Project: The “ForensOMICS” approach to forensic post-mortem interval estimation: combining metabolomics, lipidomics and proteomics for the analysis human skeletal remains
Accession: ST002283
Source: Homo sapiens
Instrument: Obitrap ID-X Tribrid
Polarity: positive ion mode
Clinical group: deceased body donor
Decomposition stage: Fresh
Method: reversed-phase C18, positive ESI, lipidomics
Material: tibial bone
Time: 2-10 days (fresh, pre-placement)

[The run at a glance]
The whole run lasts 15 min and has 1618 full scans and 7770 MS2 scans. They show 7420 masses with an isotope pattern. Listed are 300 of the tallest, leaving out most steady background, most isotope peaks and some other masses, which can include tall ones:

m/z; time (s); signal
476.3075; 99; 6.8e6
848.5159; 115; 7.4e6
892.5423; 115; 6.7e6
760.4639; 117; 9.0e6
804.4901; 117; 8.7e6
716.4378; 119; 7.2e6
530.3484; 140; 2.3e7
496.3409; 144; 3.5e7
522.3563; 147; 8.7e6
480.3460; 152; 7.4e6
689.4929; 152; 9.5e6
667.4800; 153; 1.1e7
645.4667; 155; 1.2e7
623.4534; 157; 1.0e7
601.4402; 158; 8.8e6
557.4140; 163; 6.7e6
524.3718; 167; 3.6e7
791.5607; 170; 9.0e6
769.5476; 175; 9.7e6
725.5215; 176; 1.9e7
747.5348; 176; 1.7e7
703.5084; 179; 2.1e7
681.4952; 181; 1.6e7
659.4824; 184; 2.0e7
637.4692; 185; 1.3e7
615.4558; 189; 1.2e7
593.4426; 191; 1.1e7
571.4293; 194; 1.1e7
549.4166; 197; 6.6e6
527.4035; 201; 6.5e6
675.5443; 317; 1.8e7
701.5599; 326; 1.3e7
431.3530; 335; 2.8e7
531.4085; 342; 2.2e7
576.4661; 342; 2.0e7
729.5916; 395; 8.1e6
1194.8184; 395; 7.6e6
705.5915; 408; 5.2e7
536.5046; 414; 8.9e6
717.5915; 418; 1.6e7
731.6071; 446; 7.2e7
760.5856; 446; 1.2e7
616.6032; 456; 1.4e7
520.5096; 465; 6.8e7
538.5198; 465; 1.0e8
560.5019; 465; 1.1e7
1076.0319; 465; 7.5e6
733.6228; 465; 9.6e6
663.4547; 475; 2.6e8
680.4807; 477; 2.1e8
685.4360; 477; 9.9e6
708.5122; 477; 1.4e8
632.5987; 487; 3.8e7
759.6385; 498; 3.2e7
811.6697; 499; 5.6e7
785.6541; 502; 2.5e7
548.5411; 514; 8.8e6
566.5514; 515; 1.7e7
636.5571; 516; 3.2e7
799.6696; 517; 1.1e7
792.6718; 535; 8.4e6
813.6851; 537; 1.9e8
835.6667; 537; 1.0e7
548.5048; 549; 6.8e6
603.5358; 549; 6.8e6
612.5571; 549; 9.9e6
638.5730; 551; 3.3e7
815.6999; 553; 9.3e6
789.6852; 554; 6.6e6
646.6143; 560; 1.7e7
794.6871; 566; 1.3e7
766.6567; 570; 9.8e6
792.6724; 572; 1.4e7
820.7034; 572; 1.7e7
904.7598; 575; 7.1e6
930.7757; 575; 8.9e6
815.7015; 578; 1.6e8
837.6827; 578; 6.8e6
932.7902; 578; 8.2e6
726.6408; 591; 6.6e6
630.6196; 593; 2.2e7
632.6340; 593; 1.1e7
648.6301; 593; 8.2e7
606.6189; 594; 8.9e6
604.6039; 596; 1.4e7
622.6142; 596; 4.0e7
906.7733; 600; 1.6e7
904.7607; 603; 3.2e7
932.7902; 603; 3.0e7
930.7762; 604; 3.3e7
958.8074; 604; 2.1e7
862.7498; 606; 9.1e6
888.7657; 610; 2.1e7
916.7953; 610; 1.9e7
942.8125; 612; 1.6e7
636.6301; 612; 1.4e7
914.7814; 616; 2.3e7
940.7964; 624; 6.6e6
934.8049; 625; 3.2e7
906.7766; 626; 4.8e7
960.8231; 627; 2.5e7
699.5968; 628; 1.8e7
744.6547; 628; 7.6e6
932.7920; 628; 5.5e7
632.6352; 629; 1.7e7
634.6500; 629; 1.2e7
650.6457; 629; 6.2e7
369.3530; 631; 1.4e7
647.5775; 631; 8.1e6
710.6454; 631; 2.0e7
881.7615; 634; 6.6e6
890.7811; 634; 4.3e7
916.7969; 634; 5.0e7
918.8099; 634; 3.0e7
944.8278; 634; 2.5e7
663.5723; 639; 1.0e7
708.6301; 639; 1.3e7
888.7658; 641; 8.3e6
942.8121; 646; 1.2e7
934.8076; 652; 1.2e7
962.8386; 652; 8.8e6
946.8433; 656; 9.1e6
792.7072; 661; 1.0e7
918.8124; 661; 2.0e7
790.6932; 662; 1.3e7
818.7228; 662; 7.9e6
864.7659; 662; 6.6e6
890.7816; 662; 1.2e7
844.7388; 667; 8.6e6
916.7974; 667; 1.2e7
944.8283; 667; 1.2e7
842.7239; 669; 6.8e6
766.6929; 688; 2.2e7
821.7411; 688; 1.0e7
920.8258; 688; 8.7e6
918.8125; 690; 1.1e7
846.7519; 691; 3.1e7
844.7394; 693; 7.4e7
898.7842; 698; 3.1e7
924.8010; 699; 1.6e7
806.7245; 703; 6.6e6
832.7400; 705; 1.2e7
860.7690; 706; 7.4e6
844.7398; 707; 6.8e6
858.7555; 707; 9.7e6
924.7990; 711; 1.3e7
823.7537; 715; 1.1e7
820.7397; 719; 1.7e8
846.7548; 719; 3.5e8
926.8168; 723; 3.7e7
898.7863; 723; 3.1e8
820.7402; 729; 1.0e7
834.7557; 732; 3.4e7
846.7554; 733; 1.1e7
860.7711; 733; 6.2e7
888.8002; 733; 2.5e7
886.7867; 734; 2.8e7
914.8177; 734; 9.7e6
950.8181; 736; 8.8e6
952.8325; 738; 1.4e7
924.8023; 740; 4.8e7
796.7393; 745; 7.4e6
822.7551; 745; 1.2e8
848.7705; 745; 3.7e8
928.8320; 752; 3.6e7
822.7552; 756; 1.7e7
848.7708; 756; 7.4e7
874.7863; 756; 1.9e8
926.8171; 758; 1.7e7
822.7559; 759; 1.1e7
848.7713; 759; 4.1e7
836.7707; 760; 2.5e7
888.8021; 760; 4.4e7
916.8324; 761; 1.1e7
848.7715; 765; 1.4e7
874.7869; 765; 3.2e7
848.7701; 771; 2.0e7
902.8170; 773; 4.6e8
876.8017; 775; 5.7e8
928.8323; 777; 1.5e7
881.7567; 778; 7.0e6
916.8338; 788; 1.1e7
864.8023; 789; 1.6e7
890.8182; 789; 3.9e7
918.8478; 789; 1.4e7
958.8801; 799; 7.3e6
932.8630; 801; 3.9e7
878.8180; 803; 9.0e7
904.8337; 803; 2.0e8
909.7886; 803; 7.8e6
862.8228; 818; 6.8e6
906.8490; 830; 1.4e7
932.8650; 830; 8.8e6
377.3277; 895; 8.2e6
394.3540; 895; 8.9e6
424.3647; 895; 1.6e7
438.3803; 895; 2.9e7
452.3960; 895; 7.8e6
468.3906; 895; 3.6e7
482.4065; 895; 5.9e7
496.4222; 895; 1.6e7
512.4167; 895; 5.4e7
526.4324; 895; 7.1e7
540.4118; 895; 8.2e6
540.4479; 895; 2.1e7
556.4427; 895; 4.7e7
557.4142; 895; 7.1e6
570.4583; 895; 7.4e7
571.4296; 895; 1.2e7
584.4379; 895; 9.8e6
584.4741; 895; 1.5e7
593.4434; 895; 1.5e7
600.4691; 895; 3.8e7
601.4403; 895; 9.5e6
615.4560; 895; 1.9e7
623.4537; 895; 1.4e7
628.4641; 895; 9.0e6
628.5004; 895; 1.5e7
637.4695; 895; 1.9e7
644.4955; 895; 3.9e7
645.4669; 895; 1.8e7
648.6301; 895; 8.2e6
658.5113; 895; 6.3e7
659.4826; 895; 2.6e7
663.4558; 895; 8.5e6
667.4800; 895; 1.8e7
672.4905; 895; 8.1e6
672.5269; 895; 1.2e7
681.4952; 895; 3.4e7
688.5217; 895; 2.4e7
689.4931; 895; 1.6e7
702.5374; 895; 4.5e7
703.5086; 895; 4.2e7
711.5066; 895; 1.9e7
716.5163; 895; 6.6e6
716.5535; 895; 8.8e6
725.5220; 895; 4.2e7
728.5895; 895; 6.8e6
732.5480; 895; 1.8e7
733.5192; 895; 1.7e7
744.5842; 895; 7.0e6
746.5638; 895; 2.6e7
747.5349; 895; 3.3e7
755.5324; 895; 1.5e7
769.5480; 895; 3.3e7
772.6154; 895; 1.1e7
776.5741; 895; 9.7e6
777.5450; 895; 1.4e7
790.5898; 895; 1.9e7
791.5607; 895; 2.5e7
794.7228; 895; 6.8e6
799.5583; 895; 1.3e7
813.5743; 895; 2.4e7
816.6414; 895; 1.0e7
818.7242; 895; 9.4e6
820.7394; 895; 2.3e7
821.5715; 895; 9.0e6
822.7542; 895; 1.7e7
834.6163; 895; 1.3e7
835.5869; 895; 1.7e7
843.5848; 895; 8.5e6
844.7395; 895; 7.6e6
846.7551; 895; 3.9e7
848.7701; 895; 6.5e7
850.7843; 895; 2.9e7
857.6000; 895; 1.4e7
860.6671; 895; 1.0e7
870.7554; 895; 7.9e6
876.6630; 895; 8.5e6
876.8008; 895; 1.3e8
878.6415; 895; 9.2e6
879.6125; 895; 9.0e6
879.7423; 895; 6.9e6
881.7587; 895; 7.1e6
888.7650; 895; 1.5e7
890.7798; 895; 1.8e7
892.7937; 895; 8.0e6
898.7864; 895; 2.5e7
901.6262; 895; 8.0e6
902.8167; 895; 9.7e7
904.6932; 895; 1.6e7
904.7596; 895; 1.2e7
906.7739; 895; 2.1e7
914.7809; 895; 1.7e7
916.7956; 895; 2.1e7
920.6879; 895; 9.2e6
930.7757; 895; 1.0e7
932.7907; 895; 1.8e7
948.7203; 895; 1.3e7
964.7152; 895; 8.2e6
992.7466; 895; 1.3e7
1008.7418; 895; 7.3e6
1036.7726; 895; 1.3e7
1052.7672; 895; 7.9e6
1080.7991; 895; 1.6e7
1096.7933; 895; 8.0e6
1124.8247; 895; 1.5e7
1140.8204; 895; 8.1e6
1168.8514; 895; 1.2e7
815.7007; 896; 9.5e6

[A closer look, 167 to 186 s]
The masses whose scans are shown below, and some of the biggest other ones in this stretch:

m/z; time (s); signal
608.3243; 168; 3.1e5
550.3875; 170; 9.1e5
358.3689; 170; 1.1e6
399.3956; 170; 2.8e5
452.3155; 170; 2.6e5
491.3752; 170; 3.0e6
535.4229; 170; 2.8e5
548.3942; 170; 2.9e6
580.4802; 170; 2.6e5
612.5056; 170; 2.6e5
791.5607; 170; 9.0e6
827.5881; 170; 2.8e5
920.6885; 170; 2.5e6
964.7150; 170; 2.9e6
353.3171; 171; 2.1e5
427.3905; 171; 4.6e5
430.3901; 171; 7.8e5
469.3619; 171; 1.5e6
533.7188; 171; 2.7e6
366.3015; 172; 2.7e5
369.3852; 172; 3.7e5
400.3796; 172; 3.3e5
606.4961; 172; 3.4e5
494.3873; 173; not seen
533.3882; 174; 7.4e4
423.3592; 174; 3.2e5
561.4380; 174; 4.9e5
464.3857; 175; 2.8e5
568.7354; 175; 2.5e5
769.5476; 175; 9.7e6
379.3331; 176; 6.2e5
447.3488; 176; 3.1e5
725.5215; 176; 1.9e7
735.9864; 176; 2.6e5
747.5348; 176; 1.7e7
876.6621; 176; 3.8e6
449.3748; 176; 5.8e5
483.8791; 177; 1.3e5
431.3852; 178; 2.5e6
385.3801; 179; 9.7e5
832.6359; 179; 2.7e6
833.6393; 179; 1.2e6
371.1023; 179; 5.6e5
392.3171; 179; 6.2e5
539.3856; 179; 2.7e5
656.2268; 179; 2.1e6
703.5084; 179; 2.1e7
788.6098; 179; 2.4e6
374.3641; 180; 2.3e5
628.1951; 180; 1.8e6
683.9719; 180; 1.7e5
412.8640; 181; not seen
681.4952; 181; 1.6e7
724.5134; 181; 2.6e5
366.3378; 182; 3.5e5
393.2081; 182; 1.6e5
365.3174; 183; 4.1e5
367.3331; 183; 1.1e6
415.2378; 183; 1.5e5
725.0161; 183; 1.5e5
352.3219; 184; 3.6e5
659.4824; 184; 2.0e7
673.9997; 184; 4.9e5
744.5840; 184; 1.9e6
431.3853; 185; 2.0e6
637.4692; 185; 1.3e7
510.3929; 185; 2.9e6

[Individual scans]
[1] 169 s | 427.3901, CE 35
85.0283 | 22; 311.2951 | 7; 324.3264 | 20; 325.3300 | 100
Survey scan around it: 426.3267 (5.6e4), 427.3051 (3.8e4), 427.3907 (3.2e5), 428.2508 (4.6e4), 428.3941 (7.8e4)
Best ion formula, uncertain: C25H51N2O3+. A better scan would help confirm this. Much of the strong signal is not assigned to this ion.

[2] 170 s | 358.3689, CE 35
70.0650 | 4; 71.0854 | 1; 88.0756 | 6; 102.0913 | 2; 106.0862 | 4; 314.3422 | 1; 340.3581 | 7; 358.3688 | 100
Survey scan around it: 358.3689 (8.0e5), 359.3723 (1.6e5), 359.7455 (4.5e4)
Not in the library, but it fragments like Lauryldiethanolamine (CCCCCCCCCCCCN(CCO)CCO) offset by +84.0939 = +C6H12. 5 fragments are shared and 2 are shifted. Formula C22H47NO2, [M+H]+. The scaffold is a hypothesis.
Peak formulas, by exact mass: 358.3688 = precursor; 340.3581 = C22H46NO+; 314.3422 = C20H44NO+; 106.0862 = C4H12NO2+; 102.0913 = C5H12NO+; 88.0756 = C4H10NO+; 71.0854 = C5H11+; 70.0650 = C4H8N+

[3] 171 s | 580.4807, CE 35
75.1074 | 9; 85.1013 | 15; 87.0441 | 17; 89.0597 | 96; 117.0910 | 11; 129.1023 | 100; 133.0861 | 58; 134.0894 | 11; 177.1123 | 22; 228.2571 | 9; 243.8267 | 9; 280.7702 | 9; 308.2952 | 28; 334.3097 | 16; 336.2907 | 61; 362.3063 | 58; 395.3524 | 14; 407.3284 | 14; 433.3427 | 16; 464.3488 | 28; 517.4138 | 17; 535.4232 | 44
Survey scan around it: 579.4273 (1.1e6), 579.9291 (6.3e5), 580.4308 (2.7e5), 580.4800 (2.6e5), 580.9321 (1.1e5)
Mass differences fit C2H7N to 535.4232. Low-mass fragments fit 129.1023 C6H13N2O+, 117.0910 C6H13O2+, 89.0597 C4H9O2+, 87.0441 C4H7O2+, 85.1013 C6H13+. No confident formula. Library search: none. The spectrum may be mixed.

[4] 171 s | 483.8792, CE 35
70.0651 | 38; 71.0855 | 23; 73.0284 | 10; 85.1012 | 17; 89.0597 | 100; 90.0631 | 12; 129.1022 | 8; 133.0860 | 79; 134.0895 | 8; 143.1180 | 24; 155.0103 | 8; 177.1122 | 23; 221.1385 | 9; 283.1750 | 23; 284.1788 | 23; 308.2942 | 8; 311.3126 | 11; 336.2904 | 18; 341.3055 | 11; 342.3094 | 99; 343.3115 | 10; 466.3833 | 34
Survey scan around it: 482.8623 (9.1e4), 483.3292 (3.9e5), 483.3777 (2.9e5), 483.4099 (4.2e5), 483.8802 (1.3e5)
Low-mass fragments fit 143.1180 C7H15N2O+, 129.1022 C6H13N2O+, 89.0597 C4H9O2+, 85.1012 C6H13+, 73.0284 C3H5O2+, 71.0855 C5H11+, 70.0651 C4H8N+. No confident formula. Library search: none. The spectrum may be mixed.

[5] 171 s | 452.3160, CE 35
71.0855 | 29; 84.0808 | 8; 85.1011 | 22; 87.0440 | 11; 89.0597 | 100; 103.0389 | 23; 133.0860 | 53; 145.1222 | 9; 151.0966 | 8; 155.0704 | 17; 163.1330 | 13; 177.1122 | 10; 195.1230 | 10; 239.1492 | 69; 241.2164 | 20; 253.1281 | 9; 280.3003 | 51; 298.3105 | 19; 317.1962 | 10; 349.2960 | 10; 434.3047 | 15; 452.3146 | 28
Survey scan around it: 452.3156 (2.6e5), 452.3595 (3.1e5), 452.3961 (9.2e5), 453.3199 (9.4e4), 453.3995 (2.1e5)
Best ion formula, uncertain: C22H47NO6P+. The spectrum may be mixed.
Peak formulas, by exact mass: 452.3146 = precursor; 298.3105 = C19H40NO+; 280.3003 = C19H38N+; 241.2164 = C15H29O2+; 163.1330 = C8H19O3+; 155.0704 = C8H11O3+; 145.1222 = C8H17O2+; 103.0389 = C4H7O3+; 87.0440 = C4H7O2+; 85.1011 = C6H13+; 84.0808 = C5H10N+; 71.0855 = C5H11+

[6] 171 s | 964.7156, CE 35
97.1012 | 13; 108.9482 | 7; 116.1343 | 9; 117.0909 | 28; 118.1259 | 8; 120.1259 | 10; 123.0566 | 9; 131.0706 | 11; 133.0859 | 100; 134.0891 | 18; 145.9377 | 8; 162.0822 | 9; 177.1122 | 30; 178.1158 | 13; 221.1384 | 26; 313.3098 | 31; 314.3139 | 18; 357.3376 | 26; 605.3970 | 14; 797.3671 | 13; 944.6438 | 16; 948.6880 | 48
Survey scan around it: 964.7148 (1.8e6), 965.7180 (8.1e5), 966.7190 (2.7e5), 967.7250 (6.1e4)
Likely formula C48H98O17 ([M+NH4]+, ion C48H102NO17+). Likely class: Organooxygen compounds.
Candidates for C48H98O17 [M+NH4]+, with the chance of each: CCCCCCCCCCCCCCCCOCCOCCOCCOCCOCCOCCOCCOCCOCCOCCOCCOCCOCCOCCOCCOCCO: 0.49; none of these: 0.51
Peak formulas, by exact mass: 357.3376 = C22H45O3+; 313.3098 = C20H41O2+; 221.1384 = C10H21O5+; 177.1122 = C8H17O4+; 131.0706 = C6H11O3+; 117.0909 = C6H13O2+; 97.1012 = C7H13+

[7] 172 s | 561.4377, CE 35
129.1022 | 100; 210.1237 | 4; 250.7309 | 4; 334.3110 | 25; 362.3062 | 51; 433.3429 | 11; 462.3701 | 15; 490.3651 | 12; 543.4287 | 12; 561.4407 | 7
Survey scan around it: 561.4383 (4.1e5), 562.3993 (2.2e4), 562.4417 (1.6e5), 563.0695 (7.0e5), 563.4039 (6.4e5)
Best ion formula, uncertain: C32H57N4O4+.
Peak formulas, by exact mass: 561.4407 = precursor; 543.4287 = C32H55N4O3+; 490.3651 = C28H48N3O4+; 433.3429 = C26H45N2O3+; 362.3062 = C23H40NO2+; 334.3110 = C22H40NO+; 210.1237 = C10H16N3O2+; 129.1022 = C6H13N2O+

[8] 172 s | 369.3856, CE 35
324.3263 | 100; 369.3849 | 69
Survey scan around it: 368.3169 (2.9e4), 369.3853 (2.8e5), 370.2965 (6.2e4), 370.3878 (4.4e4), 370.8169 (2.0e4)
[M+H]+ of C23H48N2O; probably Stearamidopropyl dimethylamine, CCCCCCCCCCCCCCCCCC(=O)NCCCN(C)C or a near isomer. Likely class: Fatty Acyls.
Peak formulas, by exact mass: 369.3849 = precursor; 324.3263 = C21H42NO+

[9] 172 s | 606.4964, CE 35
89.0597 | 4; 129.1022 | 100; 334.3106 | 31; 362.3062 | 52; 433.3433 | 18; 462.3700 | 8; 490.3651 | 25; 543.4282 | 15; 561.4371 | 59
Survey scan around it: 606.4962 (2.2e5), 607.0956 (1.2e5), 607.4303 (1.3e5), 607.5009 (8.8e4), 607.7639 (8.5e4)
Mass differences fit C2H7N to 561.4371. Low-mass fragments fit 129.1022 C6H13N2O+. No confident formula. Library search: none.

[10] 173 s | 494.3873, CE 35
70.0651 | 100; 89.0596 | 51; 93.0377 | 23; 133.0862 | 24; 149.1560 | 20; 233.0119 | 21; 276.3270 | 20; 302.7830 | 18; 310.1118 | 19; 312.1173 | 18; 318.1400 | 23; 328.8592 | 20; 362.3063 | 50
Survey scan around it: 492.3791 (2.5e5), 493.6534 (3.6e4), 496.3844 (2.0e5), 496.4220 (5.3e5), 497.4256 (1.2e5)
Low-mass fragments fit 89.0596 C4H9O2+, 70.0651 C4H8N+. No confident formula. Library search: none.

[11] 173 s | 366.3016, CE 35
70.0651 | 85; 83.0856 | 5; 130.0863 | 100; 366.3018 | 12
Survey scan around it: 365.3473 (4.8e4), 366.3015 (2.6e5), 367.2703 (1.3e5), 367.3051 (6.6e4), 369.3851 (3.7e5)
Likely formula C22H39NO3 ([M+H]+, ion C22H40NO3+).
Candidates for C22H39NO3 [M+H]+, with the chance of each: CCCCCCC=CCCCCCCCC(=O)N1CCCC1C(=O)OC (in silico): 0.15; none of these: 0.85
Peak formulas, by exact mass: 366.3018 = precursor; 130.0863 = C6H12NO2+; 83.0856 = C6H11+; 70.0651 = C4H8N+

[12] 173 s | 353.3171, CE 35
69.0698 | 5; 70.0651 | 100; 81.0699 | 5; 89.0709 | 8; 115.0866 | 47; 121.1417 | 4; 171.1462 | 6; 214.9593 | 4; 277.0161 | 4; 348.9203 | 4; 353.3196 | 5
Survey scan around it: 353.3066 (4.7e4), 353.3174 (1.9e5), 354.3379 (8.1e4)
The ion is C21H41N2O2+.
Peak formulas, by exact mass: 353.3196 = precursor; 115.0866 = C5H11N2O+; 89.0709 = C3H9N2O+; 81.0699 = C6H9+; 70.0651 = C4H8N+; 69.0698 = C5H9+

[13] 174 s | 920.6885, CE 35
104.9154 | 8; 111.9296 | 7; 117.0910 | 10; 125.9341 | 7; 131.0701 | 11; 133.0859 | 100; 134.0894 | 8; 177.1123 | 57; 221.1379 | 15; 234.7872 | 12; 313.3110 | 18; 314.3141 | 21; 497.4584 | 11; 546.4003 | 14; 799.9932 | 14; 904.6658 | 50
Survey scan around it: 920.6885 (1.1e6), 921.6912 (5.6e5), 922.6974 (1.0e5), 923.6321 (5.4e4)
Tentatively CCCCCCCCCCCCCCCCOCCOCCOCCOCCOCCOCCOCCOCCOCCOCCOCCOCCOCCOCCOCCO or a related isomer (C46H94O16, [M+NH4]+).
Peak formulas, by exact mass: 497.4584 = C34H59NO+•; 313.3110 = C20H41O2+; 221.1379 = C10H21O5+; 177.1123 = C8H17O4+; 131.0701 = C6H11O3+; 117.0910 = C6H13O2+

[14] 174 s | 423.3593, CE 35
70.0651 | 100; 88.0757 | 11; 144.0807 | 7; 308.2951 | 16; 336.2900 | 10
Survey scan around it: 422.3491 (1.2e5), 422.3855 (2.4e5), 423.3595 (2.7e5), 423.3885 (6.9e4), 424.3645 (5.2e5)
Low-mass fragments fit 144.0807 C10H10N+, 88.0757 C4H10NO+, 70.0651 C4H8N+. No confident formula. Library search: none.

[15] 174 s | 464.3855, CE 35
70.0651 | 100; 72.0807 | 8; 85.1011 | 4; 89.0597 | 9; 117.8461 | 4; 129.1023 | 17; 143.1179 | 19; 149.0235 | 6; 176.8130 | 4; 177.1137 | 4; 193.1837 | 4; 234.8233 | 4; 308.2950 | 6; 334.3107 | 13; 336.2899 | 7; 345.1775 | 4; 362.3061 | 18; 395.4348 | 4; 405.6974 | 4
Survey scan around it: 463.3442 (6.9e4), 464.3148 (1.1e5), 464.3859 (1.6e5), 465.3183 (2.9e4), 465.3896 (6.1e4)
Best ion formula, uncertain: C27H50N3O3+.
Peak formulas, by exact mass: 362.3061 = C23H40NO2+; 336.2899 = C21H38NO2+; 334.3107 = C22H40NO+; 308.2950 = C20H38NO+; 149.0235 = C8H5O3+; 143.1179 = C7H15N2O+; 129.1023 = C6H13N2O+; 85.1011 = C6H13+; 72.0807 = C4H10N+; 70.0651 = C4H8N+

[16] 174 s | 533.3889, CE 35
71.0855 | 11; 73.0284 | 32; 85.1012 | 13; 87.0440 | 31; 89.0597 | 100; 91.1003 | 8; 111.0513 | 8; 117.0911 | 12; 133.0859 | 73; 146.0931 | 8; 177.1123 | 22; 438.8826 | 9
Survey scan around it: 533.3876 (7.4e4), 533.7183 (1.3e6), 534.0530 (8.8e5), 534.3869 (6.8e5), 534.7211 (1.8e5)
Low-mass fragments fit 117.0911 C6H13O2+, 89.0597 C4H9O2+, 87.0440 C4H7O2+, 85.1012 C6H13+, 73.0284 C3H5O2+, 71.0855 C5H11+. No confident formula. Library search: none. The spectrum may be mixed.

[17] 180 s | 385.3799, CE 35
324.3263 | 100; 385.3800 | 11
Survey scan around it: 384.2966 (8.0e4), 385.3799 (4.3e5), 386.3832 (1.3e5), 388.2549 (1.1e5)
Tentatively N,N-dimethyl-3-(octadecanoylamino)propan-1-amine oxide, CCCCCCCCCCCCCCCCCC(=O)NCCC[N+](C)(C)[O-] or a related isomer (C23H48N2O2, [M+H]+).
Peak formulas, by exact mass: 385.3800 = precursor; 324.3263 = C21H42NO+

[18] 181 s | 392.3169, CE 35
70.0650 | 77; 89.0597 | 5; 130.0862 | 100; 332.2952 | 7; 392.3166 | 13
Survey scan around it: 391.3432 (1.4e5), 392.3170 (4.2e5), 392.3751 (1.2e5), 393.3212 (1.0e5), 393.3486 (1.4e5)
Level 4: C24H41NO3 | [M+H]+.
Peak formulas, by exact mass: 392.3166 = precursor; 332.2952 = C22H38NO+; 130.0862 = C6H12NO2+; 70.0650 = C4H8N+

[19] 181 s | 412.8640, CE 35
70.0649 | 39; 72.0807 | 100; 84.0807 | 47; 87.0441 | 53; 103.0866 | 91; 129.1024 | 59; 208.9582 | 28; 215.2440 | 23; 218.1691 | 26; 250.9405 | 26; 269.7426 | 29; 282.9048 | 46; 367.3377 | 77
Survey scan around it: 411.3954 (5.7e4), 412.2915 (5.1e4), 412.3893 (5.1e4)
Low-mass fragments fit 129.1024 C6H13N2O+, 103.0866 C4H11N2O+, 87.0441 C4H7O2+, 84.0807 C5H10N+, 72.0807 C4H10N+, 70.0649 C4H8N+. No confident formula. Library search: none.

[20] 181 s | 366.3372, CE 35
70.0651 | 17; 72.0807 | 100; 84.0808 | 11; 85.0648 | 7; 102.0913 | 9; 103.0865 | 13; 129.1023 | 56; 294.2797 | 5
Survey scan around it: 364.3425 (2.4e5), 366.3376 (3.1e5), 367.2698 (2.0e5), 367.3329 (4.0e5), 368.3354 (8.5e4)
Best ion formula, uncertain: C23H44NO2+.
Peak formulas, by exact mass: 294.2797 = C19H36NO+; 102.0913 = C5H12NO+; 85.0648 = C5H9O+; 84.0808 = C5H10N+; 72.0807 = C4H10N+; 70.0651 = C4H8N+

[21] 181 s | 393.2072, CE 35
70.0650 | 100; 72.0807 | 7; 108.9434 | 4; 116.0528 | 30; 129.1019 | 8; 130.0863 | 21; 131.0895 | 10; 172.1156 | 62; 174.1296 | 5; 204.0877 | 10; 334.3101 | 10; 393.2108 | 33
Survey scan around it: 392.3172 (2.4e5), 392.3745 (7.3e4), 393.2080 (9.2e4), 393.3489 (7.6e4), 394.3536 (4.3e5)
Likely formula C18H36N2OS3 ([M+H]+, ion C18H37N2OS3+). A better scan would help confirm this. The spectrum may be mixed.
Peak formulas, by exact mass: 393.2108 = precursor; 204.0877 = C9H18NS2+; 172.1156 = C9H18NS+; 129.1019 = C6H13N2O+; 116.0528 = C5H10NS+; 72.0807 = C4H10N+; 70.0650 = C4H8N+

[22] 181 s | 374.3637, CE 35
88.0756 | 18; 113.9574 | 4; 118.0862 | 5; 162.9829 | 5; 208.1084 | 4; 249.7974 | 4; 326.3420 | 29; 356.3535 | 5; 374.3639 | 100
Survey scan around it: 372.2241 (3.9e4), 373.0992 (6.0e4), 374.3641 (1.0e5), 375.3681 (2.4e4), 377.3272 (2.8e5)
Tentatively N,N-bis(2-hydroxyethyl)octadecan-1-amine oxide, CCCCCCCCCCCCCCCCCC[N+]([O-])(CCO)CCO or a related isomer (C22H47NO3, [M+H]+). Likely class: Organonitrogen compounds.
Peak formulas, by exact mass: 374.3639 = precursor; 356.3535 = C22H46NO2+; 326.3420 = C21H44NO+; 118.0862 = C5H12NO2+; 88.0756 = C4H10NO+

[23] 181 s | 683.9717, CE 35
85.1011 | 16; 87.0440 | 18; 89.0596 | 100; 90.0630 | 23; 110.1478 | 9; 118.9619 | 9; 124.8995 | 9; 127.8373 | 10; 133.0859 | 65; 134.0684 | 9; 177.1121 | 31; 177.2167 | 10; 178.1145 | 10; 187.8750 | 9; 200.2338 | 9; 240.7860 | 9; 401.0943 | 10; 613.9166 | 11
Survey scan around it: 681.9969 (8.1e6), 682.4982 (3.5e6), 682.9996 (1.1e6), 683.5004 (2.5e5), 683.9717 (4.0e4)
Low-mass fragments fit 89.0596 C4H9O2+, 87.0440 C4H7O2+, 85.1011 C6H13+. No confident formula. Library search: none. The spectrum may be mixed.

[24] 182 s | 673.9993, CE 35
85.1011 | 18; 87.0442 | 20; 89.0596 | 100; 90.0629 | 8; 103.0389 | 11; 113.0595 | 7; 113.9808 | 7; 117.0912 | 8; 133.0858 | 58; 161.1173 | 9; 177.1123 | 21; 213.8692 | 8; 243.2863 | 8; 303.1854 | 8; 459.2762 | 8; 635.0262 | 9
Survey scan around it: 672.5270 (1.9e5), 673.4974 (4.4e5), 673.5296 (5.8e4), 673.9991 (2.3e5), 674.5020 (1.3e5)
Low-mass fragments fit 161.1173 C8H17O3+, 117.0912 C6H13O2+, 113.0595 C6H9O2+, 103.0389 C4H7O3+, 89.0596 C4H9O2+, 87.0442 C4H7O2+, 85.1011 C6H13+. No confident formula. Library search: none. The spectrum may be mixed.

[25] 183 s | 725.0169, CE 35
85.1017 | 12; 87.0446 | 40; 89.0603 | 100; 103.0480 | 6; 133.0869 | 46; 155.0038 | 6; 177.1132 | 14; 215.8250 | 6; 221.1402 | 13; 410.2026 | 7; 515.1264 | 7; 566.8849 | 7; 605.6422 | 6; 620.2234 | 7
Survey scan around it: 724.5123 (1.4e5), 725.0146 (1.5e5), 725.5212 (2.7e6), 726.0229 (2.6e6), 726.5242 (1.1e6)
Low-mass fragments fit 89.0603 C4H9O2+, 87.0446 C4H7O2+, 85.1017 C6H13+. No confident formula. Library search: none. The spectrum may be mixed.

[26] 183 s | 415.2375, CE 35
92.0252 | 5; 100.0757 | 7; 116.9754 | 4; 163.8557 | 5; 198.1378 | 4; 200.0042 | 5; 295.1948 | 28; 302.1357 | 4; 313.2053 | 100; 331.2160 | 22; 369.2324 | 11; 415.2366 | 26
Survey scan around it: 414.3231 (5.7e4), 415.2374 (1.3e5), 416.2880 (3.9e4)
Mass differences fit CH2O2 to 369.2324. Low-mass fragments fit 100.0757 C5H10NO+. Formula candidates: C19H35N4O4S+, score 0.38. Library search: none.

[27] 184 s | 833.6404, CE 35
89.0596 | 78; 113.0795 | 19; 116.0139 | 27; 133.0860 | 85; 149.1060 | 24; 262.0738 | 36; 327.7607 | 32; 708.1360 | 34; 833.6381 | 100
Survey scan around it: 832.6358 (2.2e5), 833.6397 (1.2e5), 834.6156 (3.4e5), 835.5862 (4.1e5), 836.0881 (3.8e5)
Best ion formula, uncertain: C42H90NO14+. What was isolated is the M+1 isotope of that ion.

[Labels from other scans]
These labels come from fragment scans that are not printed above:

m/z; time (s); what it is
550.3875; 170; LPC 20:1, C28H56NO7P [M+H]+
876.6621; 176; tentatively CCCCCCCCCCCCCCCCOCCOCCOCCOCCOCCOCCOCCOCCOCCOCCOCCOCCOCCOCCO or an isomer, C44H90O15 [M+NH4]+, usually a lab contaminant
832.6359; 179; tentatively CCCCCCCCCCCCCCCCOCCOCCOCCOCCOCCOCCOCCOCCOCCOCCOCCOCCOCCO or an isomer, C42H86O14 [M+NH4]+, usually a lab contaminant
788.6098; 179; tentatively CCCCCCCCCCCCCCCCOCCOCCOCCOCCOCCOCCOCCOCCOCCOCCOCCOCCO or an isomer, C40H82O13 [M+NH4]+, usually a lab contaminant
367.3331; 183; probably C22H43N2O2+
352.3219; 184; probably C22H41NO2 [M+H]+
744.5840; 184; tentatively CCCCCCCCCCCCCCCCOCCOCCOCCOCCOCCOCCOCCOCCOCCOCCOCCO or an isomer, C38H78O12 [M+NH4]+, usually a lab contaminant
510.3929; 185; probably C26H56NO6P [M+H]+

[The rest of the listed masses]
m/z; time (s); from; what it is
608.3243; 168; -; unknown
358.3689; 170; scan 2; probably C22H47NO2 [M+H]+
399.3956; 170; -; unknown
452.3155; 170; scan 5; tentatively C22H47NO6P+ (the spectrum may be mixed)
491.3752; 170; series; likely an ethoxylated polymer, one of a series 44.026 Da apart in neutral mass
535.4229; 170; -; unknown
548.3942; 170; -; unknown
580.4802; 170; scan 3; unknown
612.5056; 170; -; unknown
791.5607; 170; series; likely an ethoxylated polymer, one of a series 44.026 Da apart in neutral mass
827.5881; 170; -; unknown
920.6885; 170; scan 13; tentatively CCCCCCCCCCCCCCCCOCCOCCOCCOCCOCCOCCOCCOCCOCCOCCOCCOCCOCCOCCOCCO or an isomer, C46H94O16 [M+NH4]+, usually a lab contaminant
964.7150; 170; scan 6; probably C48H98O17 [M+NH4]+, in a PEG-type series, so probably a contaminant
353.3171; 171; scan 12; C21H41N2O2+
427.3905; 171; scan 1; tentatively C25H51N2O3+ (the spectrum may be mixed)
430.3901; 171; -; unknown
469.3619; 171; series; likely an ethoxylated polymer, one of a series 44.026 Da apart in neutral mass
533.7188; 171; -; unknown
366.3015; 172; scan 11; probably C22H39NO3 [M+H]+
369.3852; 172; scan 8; likely Stearamidopropyl dimethylamine or an isomer, C23H48N2O [M+H]+, usually a lab contaminant
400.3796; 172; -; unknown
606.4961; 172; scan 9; unknown
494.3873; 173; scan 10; unknown
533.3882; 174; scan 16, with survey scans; probably an isotope peak of 531.3877
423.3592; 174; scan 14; unknown
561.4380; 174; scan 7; tentatively C32H57N4O4+
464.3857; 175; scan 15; tentatively C27H50N3O3+
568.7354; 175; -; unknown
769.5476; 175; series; likely an ethoxylated polymer, one of a series 44.026 Da apart in neutral mass
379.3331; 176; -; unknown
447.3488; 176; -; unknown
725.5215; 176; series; likely an ethoxylated polymer, one of a series 44.026 Da apart in neutral mass
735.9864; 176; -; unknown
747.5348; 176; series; likely an ethoxylated polymer, one of a series 44.026 Da apart in neutral mass
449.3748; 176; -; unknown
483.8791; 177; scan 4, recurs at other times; unknown (perhaps background, or a peak's tail)
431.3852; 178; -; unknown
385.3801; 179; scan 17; tentatively N,N-dimethyl-3-(octadecanoylamino)propan-1-amine oxide or an isomer, C23H48N2O2 [M+H]+, usually a lab contaminant
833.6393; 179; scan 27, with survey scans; probably an isotope peak of 832.6359
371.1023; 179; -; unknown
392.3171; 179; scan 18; probably C24H41NO3 [M+H]+
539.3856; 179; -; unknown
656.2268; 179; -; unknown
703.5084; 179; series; likely an ethoxylated polymer, one of a series 44.026 Da apart in neutral mass
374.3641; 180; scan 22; tentatively N,N-bis(2-hydroxyethyl)octadecan-1-amine oxide or an isomer, C22H47NO3 [M+H]+, usually a lab contaminant
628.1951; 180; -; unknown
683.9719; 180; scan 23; unknown
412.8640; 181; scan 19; unknown
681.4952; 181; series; likely an ethoxylated polymer, one of a series 44.026 Da apart in neutral mass
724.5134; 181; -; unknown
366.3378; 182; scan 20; tentatively C23H44NO2+
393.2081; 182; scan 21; probably C18H36N2OS3 [M+H]+ (the spectrum may be mixed)
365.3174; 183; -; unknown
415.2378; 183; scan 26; unknown
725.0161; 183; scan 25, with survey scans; probably an isotope peak of 724.5134
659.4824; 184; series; likely an ethoxylated polymer, one of a series 44.026 Da apart in neutral mass
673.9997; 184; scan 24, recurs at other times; unknown (perhaps background, or a peak's tail)
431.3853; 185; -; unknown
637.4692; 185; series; likely an ethoxylated polymer, one of a series 44.026 Da apart in neutral mass